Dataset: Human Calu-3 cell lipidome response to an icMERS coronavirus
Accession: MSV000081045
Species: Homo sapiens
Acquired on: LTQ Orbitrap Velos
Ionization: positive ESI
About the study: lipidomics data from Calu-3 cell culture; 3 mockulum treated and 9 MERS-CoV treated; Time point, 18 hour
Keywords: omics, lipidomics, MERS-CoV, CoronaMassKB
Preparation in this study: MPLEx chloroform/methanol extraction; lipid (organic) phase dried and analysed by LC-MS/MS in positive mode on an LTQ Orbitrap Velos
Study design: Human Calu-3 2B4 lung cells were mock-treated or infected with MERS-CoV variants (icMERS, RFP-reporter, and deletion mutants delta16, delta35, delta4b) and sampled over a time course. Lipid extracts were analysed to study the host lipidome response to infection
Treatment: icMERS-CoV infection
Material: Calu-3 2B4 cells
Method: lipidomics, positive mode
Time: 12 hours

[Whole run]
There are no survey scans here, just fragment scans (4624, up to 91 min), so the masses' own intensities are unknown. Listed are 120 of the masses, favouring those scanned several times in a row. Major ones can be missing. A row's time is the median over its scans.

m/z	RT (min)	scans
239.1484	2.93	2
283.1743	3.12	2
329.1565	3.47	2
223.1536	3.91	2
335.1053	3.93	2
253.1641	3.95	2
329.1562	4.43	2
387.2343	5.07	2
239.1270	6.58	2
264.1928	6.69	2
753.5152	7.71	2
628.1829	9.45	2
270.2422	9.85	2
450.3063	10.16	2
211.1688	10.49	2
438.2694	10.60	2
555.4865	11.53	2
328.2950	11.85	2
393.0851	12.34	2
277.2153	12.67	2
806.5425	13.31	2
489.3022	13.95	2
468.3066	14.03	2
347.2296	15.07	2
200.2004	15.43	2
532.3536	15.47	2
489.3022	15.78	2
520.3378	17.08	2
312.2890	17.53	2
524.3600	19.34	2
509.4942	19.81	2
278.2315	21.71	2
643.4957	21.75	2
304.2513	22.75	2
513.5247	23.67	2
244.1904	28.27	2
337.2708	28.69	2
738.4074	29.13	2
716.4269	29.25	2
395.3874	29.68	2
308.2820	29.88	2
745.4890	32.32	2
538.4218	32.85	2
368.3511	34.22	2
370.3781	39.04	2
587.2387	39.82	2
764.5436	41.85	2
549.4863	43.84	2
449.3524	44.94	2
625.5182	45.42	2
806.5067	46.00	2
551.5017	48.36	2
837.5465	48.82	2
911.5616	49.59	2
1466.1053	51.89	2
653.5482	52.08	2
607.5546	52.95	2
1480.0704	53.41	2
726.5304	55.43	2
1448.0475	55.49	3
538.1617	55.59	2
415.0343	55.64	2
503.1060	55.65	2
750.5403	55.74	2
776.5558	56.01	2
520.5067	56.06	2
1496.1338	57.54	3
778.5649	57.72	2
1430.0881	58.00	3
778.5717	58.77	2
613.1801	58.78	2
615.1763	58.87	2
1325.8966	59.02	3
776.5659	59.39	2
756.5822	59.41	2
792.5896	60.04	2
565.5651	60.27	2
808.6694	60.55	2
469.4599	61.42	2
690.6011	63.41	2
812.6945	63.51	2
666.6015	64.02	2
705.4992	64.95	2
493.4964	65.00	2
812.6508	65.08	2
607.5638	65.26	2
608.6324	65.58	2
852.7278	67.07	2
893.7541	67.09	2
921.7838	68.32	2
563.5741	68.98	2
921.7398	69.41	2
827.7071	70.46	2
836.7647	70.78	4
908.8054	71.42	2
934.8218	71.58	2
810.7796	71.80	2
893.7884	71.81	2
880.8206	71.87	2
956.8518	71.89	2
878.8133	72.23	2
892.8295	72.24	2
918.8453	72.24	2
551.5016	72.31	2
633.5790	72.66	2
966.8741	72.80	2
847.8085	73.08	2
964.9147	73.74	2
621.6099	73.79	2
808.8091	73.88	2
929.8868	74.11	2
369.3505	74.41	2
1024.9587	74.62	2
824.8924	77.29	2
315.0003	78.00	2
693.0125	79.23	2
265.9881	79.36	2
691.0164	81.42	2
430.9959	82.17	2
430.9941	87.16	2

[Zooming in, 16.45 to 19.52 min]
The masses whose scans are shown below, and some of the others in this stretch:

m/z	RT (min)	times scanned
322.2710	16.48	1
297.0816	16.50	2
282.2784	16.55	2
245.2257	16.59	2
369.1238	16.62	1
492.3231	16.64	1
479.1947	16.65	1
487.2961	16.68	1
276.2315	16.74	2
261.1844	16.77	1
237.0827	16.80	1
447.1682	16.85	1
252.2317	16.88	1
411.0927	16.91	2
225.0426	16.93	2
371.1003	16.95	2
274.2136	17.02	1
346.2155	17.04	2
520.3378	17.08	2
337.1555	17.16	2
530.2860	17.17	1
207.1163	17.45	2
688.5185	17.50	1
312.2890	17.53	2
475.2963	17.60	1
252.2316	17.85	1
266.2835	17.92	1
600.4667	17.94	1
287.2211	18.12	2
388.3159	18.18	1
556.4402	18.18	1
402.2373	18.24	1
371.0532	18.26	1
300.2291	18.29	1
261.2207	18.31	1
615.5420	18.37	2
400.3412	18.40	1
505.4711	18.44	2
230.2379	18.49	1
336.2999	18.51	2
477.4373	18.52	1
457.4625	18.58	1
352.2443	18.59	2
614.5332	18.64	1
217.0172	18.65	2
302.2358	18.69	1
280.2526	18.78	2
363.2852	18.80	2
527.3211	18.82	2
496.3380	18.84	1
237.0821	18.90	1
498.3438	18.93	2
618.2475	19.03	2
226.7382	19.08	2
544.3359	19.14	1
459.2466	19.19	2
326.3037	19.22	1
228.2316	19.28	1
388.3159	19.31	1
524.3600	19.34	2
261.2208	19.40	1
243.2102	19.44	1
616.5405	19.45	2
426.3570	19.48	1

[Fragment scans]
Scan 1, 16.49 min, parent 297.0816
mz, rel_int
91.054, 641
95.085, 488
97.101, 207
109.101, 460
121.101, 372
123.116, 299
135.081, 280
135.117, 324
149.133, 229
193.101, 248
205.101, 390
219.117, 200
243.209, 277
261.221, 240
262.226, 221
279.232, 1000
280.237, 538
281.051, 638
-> By mass alone: 135.117 C10H15+, 95.085 C7H11+, 91.054 C7H7+.

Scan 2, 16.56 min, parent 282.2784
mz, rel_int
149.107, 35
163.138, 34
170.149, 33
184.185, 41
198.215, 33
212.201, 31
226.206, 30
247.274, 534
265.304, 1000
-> Ion formula probably C18H36NO+. Much of the strong signal is not assigned to this ion.

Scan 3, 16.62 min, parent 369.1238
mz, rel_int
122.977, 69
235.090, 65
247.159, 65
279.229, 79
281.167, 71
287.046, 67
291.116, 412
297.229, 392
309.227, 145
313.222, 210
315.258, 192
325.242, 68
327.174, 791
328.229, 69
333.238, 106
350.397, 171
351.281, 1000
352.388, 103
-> Ion formula probably C21H22O4P+. This scan alone may not settle the call.

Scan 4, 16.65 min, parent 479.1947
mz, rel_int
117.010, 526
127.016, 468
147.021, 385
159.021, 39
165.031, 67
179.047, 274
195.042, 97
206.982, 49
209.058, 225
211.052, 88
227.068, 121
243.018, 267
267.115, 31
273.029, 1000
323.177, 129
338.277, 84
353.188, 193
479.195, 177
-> C21H37O8P2+; most likely C21H36O8P2 as [M+H]+. No structure assigned.
Ranked candidates for C21H36O8P2 [M+H]+: COP(=O)(OC)OCC1(CO)COP(Oc2ccc(C(C)(C)C)cc2C(C)(C)C)OC1 (in silico), p=0.13 | not listed, p=0.87
Assigned peaks: 127.016 = C2H8O4P+ | 147.021 = C5H8O3P+ | 165.031 = C5H10O4P+ | 179.047 = C6H12O4P+ | 195.042 = C6H12O5P+ | 206.982 = C2H9O7P2+ | 209.058 = C7H14O5P+ | 211.052 = C10H12O3P+ | 243.018 = C6H13O6P2+ | 273.029 = C7H15O7P2+ | 323.177 = C18H28O3P+ | 353.188 = C19H30O4P+ | 479.195 = C21H37O8P2+ (precursor)

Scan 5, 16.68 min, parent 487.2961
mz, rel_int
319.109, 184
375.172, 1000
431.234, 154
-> [M+H]+ of C29H43O4P; best candidate, uncertain: CC(C)(C)c1cc2c(c(C(C)(C)C)c1)OP(=O)(O)Oc1c(cc(C(C)(C)C)cc1C(C)(C)C)C2. Class: Organic phosphoric acids and derivatives.
Ranked candidates for C29H43O4P [M+H]+: CC(C)(C)c1cc2c(c(C(C)(C)C)c1)OP(=O)(O)Oc1c(cc(C(C)(C)C)cc1C(C)(C)C)C2, p=0.53 | CC(C)(C)c1ccc2c(C(C)(C)C)c1Cc1c(C(C)(C)C)ccc(c1C(C)(C)C)OP(=O)(O)O2, p=0.04 | COP1(=O)Oc2c(cc(C(C)(C)C)cc2C(C)(C)C)-c2cc(C(C)(C)C)cc(C(C)(C)C)c2O1, p=0.04 | CC(C)(C)c1cc2c(c(C(C)(C)C)c1)Cc1c(cc(C(C)(C)C)cc1C(C)(C)C)OP(=O)(O)O2, p=0.04 | not listed, p=0.35
Assigned peaks: 319.109 = C17H20O4P+ | 375.172 = C21H28O4P+ | 431.234 = C25H36O4P+

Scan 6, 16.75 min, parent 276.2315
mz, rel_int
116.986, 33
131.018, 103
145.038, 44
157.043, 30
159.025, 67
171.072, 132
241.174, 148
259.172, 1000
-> Composition C18H30NO+; not identified further. This scan alone may not settle the call. Much of the strong signal is not assigned to this ion.

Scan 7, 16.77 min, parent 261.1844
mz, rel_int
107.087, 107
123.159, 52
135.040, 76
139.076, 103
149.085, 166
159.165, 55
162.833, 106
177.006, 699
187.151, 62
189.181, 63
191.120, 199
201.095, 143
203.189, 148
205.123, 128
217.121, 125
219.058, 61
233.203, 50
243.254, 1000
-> Composition C17H25O2+; not identified further. This scan alone may not settle the call. Much of the strong signal is not assigned to this ion.

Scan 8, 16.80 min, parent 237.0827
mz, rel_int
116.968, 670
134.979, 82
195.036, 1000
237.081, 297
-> Reads as inorganic or metal-containing ion.

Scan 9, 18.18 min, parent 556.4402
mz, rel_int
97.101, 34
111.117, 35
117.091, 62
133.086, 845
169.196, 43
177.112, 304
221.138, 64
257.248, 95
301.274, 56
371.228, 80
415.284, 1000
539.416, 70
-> Composition C28H62NO9+; not identified further. Class: Organooxygen compounds.
Assigned peaks: 117.091 = C6H13O2+ | 133.086 = C6H13O3+ | 169.196 = C12H25+ | 177.112 = C8H17O4+ | 221.138 = C10H21O5+ | 257.248 = C16H33O2+ | 301.274 = C18H37O3+ | 371.228 = C16H35O9+ | 539.416 = C28H59O9+

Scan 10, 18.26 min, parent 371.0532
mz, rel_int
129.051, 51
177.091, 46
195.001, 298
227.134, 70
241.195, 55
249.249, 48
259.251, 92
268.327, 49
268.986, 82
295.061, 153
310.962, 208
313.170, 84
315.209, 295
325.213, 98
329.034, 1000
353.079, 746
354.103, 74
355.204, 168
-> Reads as metal adduct ion. This scan alone may not settle the call.

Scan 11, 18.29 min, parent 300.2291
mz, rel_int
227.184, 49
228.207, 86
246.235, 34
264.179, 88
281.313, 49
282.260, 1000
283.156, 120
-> Composition C18H31NNaO+; not identified further. Another ion of the same compound would help confirm this. Much of the strong signal is not assigned to this ion.

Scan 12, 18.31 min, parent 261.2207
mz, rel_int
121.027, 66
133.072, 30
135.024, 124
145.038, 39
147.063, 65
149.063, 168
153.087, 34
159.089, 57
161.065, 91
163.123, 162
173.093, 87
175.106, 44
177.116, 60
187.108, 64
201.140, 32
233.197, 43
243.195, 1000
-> Composition C18H29O+; not identified further. This scan alone may not settle the call. Much of the strong signal is not assigned to this ion.

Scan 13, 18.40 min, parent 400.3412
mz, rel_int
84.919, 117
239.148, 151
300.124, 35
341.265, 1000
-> Composition C23H46NO4+; not identified further. Much of the strong signal is not assigned to this ion.

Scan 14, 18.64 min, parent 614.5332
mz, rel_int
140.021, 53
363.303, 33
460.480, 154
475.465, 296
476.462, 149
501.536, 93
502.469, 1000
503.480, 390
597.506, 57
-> Reads as inorganic or metal-containing ion. This scan alone may not settle the call.

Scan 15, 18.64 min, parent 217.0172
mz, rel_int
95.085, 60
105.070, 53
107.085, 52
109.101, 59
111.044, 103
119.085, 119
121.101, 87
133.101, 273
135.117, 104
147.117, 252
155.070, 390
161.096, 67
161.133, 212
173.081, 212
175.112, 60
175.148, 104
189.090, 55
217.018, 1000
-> By mass alone: 111.044 C6H7O2+.

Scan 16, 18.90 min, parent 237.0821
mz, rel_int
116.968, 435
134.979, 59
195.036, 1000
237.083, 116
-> Reads as inorganic or metal-containing ion.

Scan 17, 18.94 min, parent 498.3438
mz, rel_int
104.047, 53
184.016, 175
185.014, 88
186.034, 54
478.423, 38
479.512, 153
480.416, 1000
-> Ion formula probably C24H51NO7P+. What was isolated is the M+2 isotope of that ion.

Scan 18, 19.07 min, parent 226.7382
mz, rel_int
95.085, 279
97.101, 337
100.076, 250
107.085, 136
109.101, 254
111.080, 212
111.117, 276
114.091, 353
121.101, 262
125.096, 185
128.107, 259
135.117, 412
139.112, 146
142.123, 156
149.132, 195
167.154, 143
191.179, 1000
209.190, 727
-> Unknown.

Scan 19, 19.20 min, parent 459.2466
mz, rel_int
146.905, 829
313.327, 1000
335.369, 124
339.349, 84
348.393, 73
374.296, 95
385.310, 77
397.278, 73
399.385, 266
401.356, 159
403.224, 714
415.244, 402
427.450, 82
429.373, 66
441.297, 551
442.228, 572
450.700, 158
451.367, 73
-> Ion formula probably C21H41NaO7P+. This scan alone may not settle the call.

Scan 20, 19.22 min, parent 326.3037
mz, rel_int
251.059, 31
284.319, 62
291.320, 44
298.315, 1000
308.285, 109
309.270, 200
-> Composition C20H40NO2+; not identified further. This scan alone may not settle the call. Much of the strong signal is not assigned to this ion.

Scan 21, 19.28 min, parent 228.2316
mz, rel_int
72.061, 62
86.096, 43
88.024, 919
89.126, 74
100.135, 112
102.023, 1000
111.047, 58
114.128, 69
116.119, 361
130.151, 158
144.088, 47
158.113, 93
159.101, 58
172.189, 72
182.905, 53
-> Ion formula probably C14H30NO+. This scan alone may not settle the call.

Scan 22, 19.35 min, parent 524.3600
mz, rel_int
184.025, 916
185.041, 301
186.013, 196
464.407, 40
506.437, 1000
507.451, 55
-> Ion formula probably C26H53NO7P+. What was isolated is the M+2 isotope of that ion.

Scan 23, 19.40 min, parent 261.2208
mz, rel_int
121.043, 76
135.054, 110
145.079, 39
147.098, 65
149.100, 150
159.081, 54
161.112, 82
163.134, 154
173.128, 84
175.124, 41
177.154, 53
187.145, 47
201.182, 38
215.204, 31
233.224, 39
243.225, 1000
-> Ion formula probably C18H29O+. This scan alone may not settle the call. Much of the strong signal is not assigned to this ion.

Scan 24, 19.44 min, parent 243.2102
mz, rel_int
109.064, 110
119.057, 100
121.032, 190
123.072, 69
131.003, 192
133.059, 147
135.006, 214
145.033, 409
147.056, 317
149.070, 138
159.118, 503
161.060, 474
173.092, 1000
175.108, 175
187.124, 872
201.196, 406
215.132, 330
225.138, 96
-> Composition C18H27+; not identified further. This scan alone may not settle the call. Much of the strong signal is not assigned to this ion.

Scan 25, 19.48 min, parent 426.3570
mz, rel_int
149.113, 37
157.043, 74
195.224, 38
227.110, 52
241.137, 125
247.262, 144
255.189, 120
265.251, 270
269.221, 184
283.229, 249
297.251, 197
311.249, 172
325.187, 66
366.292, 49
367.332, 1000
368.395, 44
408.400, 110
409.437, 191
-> Ion formula probably C25H48NO4+. This scan alone may not settle the call.

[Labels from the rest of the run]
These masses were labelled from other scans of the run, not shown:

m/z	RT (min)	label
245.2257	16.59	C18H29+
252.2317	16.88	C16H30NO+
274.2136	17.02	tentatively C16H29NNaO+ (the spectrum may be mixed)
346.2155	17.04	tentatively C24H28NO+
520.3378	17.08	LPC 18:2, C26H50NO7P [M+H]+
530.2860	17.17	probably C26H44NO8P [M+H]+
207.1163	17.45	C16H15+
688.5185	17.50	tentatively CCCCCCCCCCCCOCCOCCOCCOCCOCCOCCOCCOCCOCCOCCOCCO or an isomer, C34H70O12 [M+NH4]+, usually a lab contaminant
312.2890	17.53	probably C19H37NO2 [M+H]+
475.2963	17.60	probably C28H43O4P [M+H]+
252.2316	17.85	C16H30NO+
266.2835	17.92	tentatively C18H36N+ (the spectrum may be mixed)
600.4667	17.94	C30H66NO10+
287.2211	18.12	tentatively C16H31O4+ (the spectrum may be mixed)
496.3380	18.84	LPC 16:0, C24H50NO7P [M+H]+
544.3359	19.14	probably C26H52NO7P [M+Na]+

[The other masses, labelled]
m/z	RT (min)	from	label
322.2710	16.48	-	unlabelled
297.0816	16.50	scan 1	unlabelled
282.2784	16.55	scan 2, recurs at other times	tentatively C18H36NO+ (the spectrum may be mixed) (perhaps background, or a peak's tail)
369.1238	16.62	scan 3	tentatively C21H22O4P+
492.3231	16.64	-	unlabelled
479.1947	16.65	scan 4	probably C21H36O8P2 [M+H]+
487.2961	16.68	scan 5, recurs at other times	tentatively CC(C)(C)c1cc2c(c(C(C)(C)C)c1)OP(=O)(O)Oc1c(cc(C(C)(C)C)cc1C(C)(C)C)C2, C29H43O4P [M+H]+, usually a lab contaminant (perhaps background, or a peak's tail)
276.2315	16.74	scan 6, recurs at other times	probably C18H30NO+ (the spectrum may be mixed) (perhaps background, or a peak's tail)
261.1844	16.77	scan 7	probably C17H25O2+ (the spectrum may be mixed)
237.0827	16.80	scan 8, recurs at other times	probably an inorganic or metal-containing ion (perhaps background, or a peak's tail)
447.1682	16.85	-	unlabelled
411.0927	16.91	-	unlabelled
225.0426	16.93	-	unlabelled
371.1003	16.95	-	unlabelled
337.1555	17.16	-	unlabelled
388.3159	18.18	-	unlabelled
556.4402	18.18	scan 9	C28H62NO9+
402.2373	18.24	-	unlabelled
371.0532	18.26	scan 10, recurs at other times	probably a metal adduct ion (perhaps background, or a peak's tail)
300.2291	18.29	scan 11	probably C18H31NNaO+ (the spectrum may be mixed)
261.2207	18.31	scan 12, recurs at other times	probably C18H29O+ (the spectrum may be mixed) (perhaps background, or a peak's tail)
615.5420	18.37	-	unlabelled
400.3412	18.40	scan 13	probably C23H46NO4+ (the spectrum may be mixed)
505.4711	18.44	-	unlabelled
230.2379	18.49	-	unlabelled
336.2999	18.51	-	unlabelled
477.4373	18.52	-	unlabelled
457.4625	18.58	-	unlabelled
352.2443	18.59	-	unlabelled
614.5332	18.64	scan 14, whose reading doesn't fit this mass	unlabelled
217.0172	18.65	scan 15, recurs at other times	unlabelled (perhaps background, or a peak's tail)
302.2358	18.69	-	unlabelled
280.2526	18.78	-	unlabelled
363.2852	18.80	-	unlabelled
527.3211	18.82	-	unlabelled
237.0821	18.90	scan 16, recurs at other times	probably an inorganic or metal-containing ion (perhaps background, or a peak's tail)
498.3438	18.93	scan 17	perhaps an isotope peak of C24H51NO7P+
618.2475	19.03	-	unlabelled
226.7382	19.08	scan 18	unlabelled
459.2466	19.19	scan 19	tentatively C21H41NaO7P+
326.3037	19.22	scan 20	probably C20H40NO2+ (the spectrum may be mixed)
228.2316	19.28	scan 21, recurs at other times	tentatively C14H30NO+ (perhaps background, or a peak's tail)
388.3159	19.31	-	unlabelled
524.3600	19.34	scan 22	perhaps an isotope peak of C26H53NO7P+
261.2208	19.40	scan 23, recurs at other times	tentatively C18H29O+ (the spectrum may be mixed) (perhaps background, or a peak's tail)
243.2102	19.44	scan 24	probably C18H27+ (the spectrum may be mixed)
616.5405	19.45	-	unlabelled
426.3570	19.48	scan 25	tentatively C25H48NO4+